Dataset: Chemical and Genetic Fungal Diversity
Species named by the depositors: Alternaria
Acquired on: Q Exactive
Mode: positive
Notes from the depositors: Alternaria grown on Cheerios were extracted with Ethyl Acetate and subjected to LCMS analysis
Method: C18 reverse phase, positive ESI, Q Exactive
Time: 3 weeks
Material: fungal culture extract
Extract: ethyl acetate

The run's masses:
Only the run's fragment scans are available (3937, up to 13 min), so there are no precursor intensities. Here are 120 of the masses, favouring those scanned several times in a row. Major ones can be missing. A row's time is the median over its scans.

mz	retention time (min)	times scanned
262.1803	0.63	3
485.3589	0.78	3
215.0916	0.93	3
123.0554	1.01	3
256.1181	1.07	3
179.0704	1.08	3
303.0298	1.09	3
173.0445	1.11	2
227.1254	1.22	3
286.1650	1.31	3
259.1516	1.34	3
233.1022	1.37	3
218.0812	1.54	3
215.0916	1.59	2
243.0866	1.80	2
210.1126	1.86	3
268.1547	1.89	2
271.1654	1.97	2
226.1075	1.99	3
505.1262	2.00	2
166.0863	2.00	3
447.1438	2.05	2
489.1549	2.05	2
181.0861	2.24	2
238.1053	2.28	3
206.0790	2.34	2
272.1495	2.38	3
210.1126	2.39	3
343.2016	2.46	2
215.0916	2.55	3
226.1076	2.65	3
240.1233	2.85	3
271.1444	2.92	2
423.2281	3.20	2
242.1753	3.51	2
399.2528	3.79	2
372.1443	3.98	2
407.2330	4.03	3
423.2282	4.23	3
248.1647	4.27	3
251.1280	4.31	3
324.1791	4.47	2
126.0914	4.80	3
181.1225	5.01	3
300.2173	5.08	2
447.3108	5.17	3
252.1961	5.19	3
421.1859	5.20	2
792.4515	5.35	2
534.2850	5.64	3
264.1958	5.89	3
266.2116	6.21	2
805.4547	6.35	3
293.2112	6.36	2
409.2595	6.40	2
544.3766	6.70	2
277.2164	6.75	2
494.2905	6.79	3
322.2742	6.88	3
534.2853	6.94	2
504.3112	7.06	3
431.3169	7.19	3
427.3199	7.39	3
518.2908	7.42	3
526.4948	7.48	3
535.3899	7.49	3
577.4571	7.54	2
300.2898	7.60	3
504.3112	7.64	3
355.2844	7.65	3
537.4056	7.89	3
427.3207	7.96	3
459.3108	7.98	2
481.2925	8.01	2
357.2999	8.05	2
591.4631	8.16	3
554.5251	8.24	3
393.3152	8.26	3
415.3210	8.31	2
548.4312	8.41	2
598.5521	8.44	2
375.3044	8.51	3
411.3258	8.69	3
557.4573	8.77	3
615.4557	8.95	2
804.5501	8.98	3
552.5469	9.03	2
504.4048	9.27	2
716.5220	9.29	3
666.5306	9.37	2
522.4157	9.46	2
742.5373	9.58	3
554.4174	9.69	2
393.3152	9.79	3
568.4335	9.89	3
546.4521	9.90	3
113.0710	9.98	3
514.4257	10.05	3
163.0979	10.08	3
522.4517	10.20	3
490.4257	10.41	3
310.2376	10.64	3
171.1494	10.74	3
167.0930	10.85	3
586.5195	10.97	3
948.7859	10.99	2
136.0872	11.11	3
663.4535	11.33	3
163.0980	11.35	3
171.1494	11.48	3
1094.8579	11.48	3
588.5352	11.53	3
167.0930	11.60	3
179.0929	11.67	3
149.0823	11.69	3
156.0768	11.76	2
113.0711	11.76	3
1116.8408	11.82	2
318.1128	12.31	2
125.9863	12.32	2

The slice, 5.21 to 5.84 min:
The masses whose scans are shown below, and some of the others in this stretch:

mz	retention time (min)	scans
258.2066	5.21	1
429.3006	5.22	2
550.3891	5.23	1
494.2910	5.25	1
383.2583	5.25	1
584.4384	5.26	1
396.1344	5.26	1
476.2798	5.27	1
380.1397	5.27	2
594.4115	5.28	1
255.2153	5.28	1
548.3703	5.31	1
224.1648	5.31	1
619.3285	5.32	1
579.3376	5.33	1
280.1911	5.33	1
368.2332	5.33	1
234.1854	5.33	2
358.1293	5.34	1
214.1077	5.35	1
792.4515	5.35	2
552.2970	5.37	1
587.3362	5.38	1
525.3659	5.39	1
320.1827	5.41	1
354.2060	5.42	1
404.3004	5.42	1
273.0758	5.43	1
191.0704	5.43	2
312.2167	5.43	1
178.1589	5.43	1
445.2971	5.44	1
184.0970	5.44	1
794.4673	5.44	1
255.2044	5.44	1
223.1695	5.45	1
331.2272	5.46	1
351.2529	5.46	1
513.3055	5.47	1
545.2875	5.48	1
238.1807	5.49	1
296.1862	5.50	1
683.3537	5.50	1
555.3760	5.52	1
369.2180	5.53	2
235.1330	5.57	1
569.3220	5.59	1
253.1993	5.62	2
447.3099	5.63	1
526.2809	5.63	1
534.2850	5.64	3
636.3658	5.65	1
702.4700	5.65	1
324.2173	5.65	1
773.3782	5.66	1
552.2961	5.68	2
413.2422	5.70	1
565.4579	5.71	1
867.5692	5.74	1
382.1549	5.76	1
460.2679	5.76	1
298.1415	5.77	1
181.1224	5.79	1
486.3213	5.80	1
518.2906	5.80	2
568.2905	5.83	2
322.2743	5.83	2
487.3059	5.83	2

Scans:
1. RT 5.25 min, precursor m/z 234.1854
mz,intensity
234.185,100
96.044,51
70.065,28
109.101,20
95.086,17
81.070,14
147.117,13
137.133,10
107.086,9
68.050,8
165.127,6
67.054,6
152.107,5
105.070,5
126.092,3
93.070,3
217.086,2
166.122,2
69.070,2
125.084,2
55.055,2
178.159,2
Likely formula C15H23NO ([M+H]+, ion C15H24NO+). (p = 0.73)

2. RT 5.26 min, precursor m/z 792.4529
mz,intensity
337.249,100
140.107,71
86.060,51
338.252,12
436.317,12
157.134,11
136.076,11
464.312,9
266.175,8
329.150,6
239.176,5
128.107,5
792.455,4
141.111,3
By mass alone: 157.134 C8H17N2O+, 140.107 C8H14NO+, 136.076 C8H10NO+, 86.060 C4H8NO+.

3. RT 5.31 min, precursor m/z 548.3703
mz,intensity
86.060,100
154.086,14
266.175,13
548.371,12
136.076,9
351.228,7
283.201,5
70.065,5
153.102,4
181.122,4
By mass alone: 154.086 C8H12NO2+, 136.076 C8H10NO+, 86.060 C4H8NO+. Formula candidates: C30H50N3O6+, score 0.10.

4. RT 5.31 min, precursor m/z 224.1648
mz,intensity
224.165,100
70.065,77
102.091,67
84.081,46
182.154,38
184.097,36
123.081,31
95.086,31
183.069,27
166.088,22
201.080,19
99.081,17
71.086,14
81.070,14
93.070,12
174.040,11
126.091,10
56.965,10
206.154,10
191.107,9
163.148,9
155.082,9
Composition C13H22NO2+; not identified further. (p = 1.00)

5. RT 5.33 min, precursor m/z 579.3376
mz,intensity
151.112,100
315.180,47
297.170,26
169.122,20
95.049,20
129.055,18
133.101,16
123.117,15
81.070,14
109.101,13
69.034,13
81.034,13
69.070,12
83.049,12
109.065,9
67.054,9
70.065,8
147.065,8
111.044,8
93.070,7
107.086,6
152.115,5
By mass alone: 169.122 C10H17O2+, 151.112 C10H15O+, 133.101 C10H13+, 129.055 C6H9O3+, 95.049 C6H7O+. Formula candidates: C28H51O12+, score 0.87. Top candidate: [M+H]+ of C28H50O12.

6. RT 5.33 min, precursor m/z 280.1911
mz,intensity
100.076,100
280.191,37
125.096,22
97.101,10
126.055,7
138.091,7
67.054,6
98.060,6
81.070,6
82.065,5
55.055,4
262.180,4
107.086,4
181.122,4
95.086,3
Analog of 1-[2-(hydroxymethyl)pyrrolidin-1-yl]-2-methyldec-8-ene-1,3-dione (CC=CCCCCC(=O)C(C)C(=O)N1CCCC1CO); mass difference -2.0157, -H2. So [M+H]+ of C16H25NO3. Treat the relationship as a lead only.

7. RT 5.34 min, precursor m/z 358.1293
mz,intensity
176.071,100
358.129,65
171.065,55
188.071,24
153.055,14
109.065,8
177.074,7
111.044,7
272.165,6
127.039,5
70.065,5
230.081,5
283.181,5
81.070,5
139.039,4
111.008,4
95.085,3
By mass alone: 171.065 C8H11O4+, 153.055 C8H9O3+, 127.039 C6H7O3+, 111.044 C6H7O2+, 109.065 C7H9O+. Formula candidates: C19H20NO6+, score 0.83; C14H25NNaO6S+, score 0.09. Top candidate: [M+H]+ of C19H19NO6.

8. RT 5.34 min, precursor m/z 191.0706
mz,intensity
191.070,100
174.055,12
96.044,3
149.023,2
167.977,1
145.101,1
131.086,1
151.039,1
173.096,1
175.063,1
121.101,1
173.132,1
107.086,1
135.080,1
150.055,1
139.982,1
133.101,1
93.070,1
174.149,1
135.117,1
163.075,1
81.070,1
Likely calcium adduct ion: CaC5H15N2O3+. (p = 0.57)

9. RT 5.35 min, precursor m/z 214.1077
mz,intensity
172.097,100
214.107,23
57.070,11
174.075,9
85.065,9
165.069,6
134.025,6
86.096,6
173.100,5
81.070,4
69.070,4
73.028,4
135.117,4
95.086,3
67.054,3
Composition C10H16NO4+; not identified further. (p = 1.00)

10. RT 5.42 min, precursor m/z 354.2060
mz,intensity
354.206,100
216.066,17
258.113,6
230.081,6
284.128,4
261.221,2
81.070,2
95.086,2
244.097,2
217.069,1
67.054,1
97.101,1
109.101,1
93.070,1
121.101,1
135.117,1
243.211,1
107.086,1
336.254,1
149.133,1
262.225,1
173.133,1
Composition C22H28NO3+; not identified further. (p = 0.98)

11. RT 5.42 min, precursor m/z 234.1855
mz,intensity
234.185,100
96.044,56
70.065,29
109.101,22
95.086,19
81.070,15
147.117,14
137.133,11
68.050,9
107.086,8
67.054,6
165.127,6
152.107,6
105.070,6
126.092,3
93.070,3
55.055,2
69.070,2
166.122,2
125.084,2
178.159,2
Composition C15H24NO+; not identified further. (p = 1.00)

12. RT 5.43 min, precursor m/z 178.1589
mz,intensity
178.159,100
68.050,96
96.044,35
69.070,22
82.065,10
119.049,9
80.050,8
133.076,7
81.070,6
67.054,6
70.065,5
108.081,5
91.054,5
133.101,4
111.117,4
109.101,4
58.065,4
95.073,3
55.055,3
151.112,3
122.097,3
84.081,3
Likely formula C12H19N ([M+H]+, ion C12H20N+). (p = 0.72)

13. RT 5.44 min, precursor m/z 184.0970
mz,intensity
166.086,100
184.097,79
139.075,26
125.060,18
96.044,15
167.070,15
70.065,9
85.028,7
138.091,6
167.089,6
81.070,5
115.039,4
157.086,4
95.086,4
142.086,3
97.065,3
Likely formula C9H13NO3 ([M+H]+, ion C9H14NO3+). (p = 0.80).
Ranked candidates for C9H13NO3 [M+H]+:
3-Aipta, CC(=O)C1=C(O)C(C(C)C)NC1=O (0.16)
none of these (0.84)

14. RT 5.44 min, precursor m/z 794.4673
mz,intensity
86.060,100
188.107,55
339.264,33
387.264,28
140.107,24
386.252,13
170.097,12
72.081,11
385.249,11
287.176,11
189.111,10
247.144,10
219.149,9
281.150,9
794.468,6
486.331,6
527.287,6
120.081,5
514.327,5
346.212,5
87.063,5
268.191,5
By mass alone: 170.097 C12H12N+, 140.107 C8H14NO+, 120.081 C8H10N+, 86.060 C4H8NO+, 72.081 C4H10N+.

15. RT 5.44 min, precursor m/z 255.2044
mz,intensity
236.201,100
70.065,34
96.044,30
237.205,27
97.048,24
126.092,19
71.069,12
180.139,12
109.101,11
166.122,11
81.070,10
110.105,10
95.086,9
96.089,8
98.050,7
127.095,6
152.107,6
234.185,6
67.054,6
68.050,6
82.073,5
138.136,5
Unassigned.

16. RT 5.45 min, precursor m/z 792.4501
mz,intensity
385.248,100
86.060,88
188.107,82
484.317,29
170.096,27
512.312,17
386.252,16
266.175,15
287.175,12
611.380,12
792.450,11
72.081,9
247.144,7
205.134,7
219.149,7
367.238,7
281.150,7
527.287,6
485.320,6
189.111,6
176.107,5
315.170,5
By mass alone: 170.096 C12H12N+, 86.060 C4H8NO+, 72.081 C4H10N+.

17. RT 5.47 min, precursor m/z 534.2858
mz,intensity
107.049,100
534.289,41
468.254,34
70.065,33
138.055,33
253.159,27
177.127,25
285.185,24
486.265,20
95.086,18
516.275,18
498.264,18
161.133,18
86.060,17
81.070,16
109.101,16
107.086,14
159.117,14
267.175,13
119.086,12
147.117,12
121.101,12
Composition C32H40NO6+; not identified further. (p = 0.99)

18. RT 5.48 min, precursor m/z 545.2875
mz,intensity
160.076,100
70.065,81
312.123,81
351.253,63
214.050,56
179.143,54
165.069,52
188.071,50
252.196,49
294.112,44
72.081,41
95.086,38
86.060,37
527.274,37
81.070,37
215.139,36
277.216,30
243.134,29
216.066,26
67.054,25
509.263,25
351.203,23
By mass alone: 95.086 C7H11+, 86.060 C4H8NO+, 81.070 C6H9+, 72.081 C4H10N+, 70.065 C4H8N+. Formula candidates: C29H41N2O8+, score 0.19.

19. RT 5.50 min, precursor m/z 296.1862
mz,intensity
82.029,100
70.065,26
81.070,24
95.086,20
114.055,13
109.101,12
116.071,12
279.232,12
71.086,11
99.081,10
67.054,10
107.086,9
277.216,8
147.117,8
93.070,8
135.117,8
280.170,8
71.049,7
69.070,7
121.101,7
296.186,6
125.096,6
Ion formula probably C16H26NO4+. (p = 0.87)

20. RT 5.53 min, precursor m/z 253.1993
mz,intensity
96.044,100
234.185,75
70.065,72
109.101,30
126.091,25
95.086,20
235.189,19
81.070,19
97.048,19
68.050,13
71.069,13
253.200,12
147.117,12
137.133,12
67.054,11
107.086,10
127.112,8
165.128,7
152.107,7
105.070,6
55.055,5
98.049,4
Composition C15H26NO2+; not identified further. What was isolated is the M+1 isotope of that ion. (p = 0.98)

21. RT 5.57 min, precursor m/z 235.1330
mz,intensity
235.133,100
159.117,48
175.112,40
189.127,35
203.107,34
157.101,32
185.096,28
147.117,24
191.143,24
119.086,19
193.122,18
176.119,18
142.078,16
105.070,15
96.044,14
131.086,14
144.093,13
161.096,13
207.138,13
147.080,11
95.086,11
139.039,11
Precursor ion composition C14H19O3+; no structure assigned.

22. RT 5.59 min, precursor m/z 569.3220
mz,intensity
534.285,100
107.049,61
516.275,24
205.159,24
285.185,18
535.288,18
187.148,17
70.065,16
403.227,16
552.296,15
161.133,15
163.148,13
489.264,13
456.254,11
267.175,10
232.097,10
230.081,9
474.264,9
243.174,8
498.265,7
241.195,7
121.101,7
Likely formula C32H41NO7 ([M+NH4]+, ion C32H45N2O7+). (p = 0.99)

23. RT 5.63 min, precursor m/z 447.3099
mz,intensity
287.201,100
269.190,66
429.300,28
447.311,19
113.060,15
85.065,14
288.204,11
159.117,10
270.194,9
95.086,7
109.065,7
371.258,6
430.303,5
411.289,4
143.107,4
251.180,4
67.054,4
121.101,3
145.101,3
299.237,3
Composition C27H43O5+; not identified further. (p = 1.00) Class: Steroids and steroid derivatives.

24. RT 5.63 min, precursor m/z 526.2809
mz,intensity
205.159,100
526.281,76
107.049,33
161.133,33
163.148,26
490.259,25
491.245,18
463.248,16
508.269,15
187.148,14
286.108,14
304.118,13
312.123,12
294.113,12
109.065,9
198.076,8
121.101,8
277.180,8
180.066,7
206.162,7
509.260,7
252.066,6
Composition C30H40NO7+; not identified further. (p = 0.94)

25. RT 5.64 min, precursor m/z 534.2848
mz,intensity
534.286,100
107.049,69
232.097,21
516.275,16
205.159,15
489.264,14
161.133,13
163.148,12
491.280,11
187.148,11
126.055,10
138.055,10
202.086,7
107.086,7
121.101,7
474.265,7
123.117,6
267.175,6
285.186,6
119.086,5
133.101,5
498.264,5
Comes out with scan 22, and the two masses fit one molecule, C32H41NO7, as [M+NH4]+ there and [M+H-H2O]+ here. The ion is then C32H40NO6+.

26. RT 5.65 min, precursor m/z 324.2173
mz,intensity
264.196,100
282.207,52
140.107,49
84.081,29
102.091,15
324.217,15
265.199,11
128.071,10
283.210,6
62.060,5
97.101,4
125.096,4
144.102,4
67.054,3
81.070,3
Likely formula C18H29NO4 ([M+H]+, ion C18H30NO4+). (p = 0.96). Class: Pyrrolidines.
Ranked candidates for C18H29NO4 [M+H]+:
CC=CCCCCC(=O)C(C)C(=O)N1CCCC1COC(C)=O (in silico) (0.17)
none of these (0.83)

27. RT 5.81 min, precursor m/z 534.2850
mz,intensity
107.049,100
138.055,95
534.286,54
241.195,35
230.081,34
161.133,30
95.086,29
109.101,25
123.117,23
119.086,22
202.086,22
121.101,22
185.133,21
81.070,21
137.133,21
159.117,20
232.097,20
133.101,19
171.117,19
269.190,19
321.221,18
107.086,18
This mass peaks at the same time as that of scan 22, and together they fit one molecule, C32H41NO7, as [M+NH4]+ there and [M+H-H2O]+ here. So this ion is probably C32H40NO6+.

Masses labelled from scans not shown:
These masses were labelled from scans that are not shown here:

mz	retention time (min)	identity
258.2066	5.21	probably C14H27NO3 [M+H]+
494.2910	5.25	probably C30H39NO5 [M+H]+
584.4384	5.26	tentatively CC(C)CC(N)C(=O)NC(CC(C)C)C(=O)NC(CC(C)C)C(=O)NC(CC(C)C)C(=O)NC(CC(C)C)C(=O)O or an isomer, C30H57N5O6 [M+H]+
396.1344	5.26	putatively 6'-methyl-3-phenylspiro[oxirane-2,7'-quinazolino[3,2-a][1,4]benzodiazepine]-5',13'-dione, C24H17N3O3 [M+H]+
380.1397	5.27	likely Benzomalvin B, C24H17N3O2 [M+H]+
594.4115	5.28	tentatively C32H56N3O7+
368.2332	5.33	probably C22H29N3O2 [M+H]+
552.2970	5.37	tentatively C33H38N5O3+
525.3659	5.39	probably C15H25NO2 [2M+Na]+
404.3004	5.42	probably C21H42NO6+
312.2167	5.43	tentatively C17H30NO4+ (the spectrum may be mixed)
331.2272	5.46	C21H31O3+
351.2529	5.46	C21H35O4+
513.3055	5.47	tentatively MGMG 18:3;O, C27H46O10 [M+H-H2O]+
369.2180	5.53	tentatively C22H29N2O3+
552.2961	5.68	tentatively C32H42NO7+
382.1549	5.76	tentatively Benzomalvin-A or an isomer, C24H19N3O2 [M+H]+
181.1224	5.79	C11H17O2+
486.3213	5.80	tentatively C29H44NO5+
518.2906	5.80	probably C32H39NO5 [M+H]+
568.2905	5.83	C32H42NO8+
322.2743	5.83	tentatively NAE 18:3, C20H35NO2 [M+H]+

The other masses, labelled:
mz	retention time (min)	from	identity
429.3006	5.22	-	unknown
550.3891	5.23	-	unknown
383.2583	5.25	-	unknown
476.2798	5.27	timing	probably [M+H-H2O]+ of the molecule that gives 494.2910 (C30H39NO5)
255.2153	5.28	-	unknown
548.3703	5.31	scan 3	unknown
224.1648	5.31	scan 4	C13H22NO2+
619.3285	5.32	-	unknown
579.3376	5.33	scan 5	unknown
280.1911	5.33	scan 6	probably C16H25NO3 [M+H]+
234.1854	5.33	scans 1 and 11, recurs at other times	probably C15H23NO [M+H]+ (perhaps background, or a peak's tail)
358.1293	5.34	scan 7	unknown
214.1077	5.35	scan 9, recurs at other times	C10H16NO4+ (perhaps background, or a peak's tail)
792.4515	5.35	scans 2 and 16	unknown
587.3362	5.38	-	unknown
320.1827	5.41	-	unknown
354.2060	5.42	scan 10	C22H28NO3+
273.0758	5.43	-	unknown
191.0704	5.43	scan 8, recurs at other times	probably a calcium adduct ion (perhaps background, or a peak's tail)
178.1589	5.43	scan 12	probably C12H19N [M+H]+
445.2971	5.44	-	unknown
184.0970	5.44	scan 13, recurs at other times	probably C9H13NO3 [M+H]+ (perhaps background, or a peak's tail)
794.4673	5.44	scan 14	unknown
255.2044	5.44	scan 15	unknown
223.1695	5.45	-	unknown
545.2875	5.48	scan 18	unknown
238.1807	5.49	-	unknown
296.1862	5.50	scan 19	tentatively C16H26NO4+
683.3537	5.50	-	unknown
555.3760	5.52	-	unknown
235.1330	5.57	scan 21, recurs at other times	C14H19O3+ (perhaps background, or a peak's tail)
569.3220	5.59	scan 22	probably C32H41NO7 [M+NH4]+
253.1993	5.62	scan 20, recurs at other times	perhaps an isotope peak of C15H26NO2+ (perhaps background, or a peak's tail)
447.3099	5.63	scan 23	C27H43O5+
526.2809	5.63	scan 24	C30H40NO7+
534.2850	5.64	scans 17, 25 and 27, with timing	probably [M+H-H2O]+ of the molecule that gives 569.3220 (C32H41NO7)
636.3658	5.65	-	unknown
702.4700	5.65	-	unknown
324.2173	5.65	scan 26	probably C18H29NO4 [M+H]+
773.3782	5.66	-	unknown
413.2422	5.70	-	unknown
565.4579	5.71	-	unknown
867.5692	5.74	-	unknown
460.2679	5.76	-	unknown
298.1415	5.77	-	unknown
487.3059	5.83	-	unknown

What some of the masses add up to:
- At 5.25 min, 2 masses probably come from one molecule, C30H39NO5: 494.2910 [M+H]+ and 476.2798 [M+H-H2O]+.
- At 5.59 min, 2 masses probably come from one molecule, C32H41NO7: 569.3220 [M+NH4]+ and 534.2850 [M+H-H2O]+.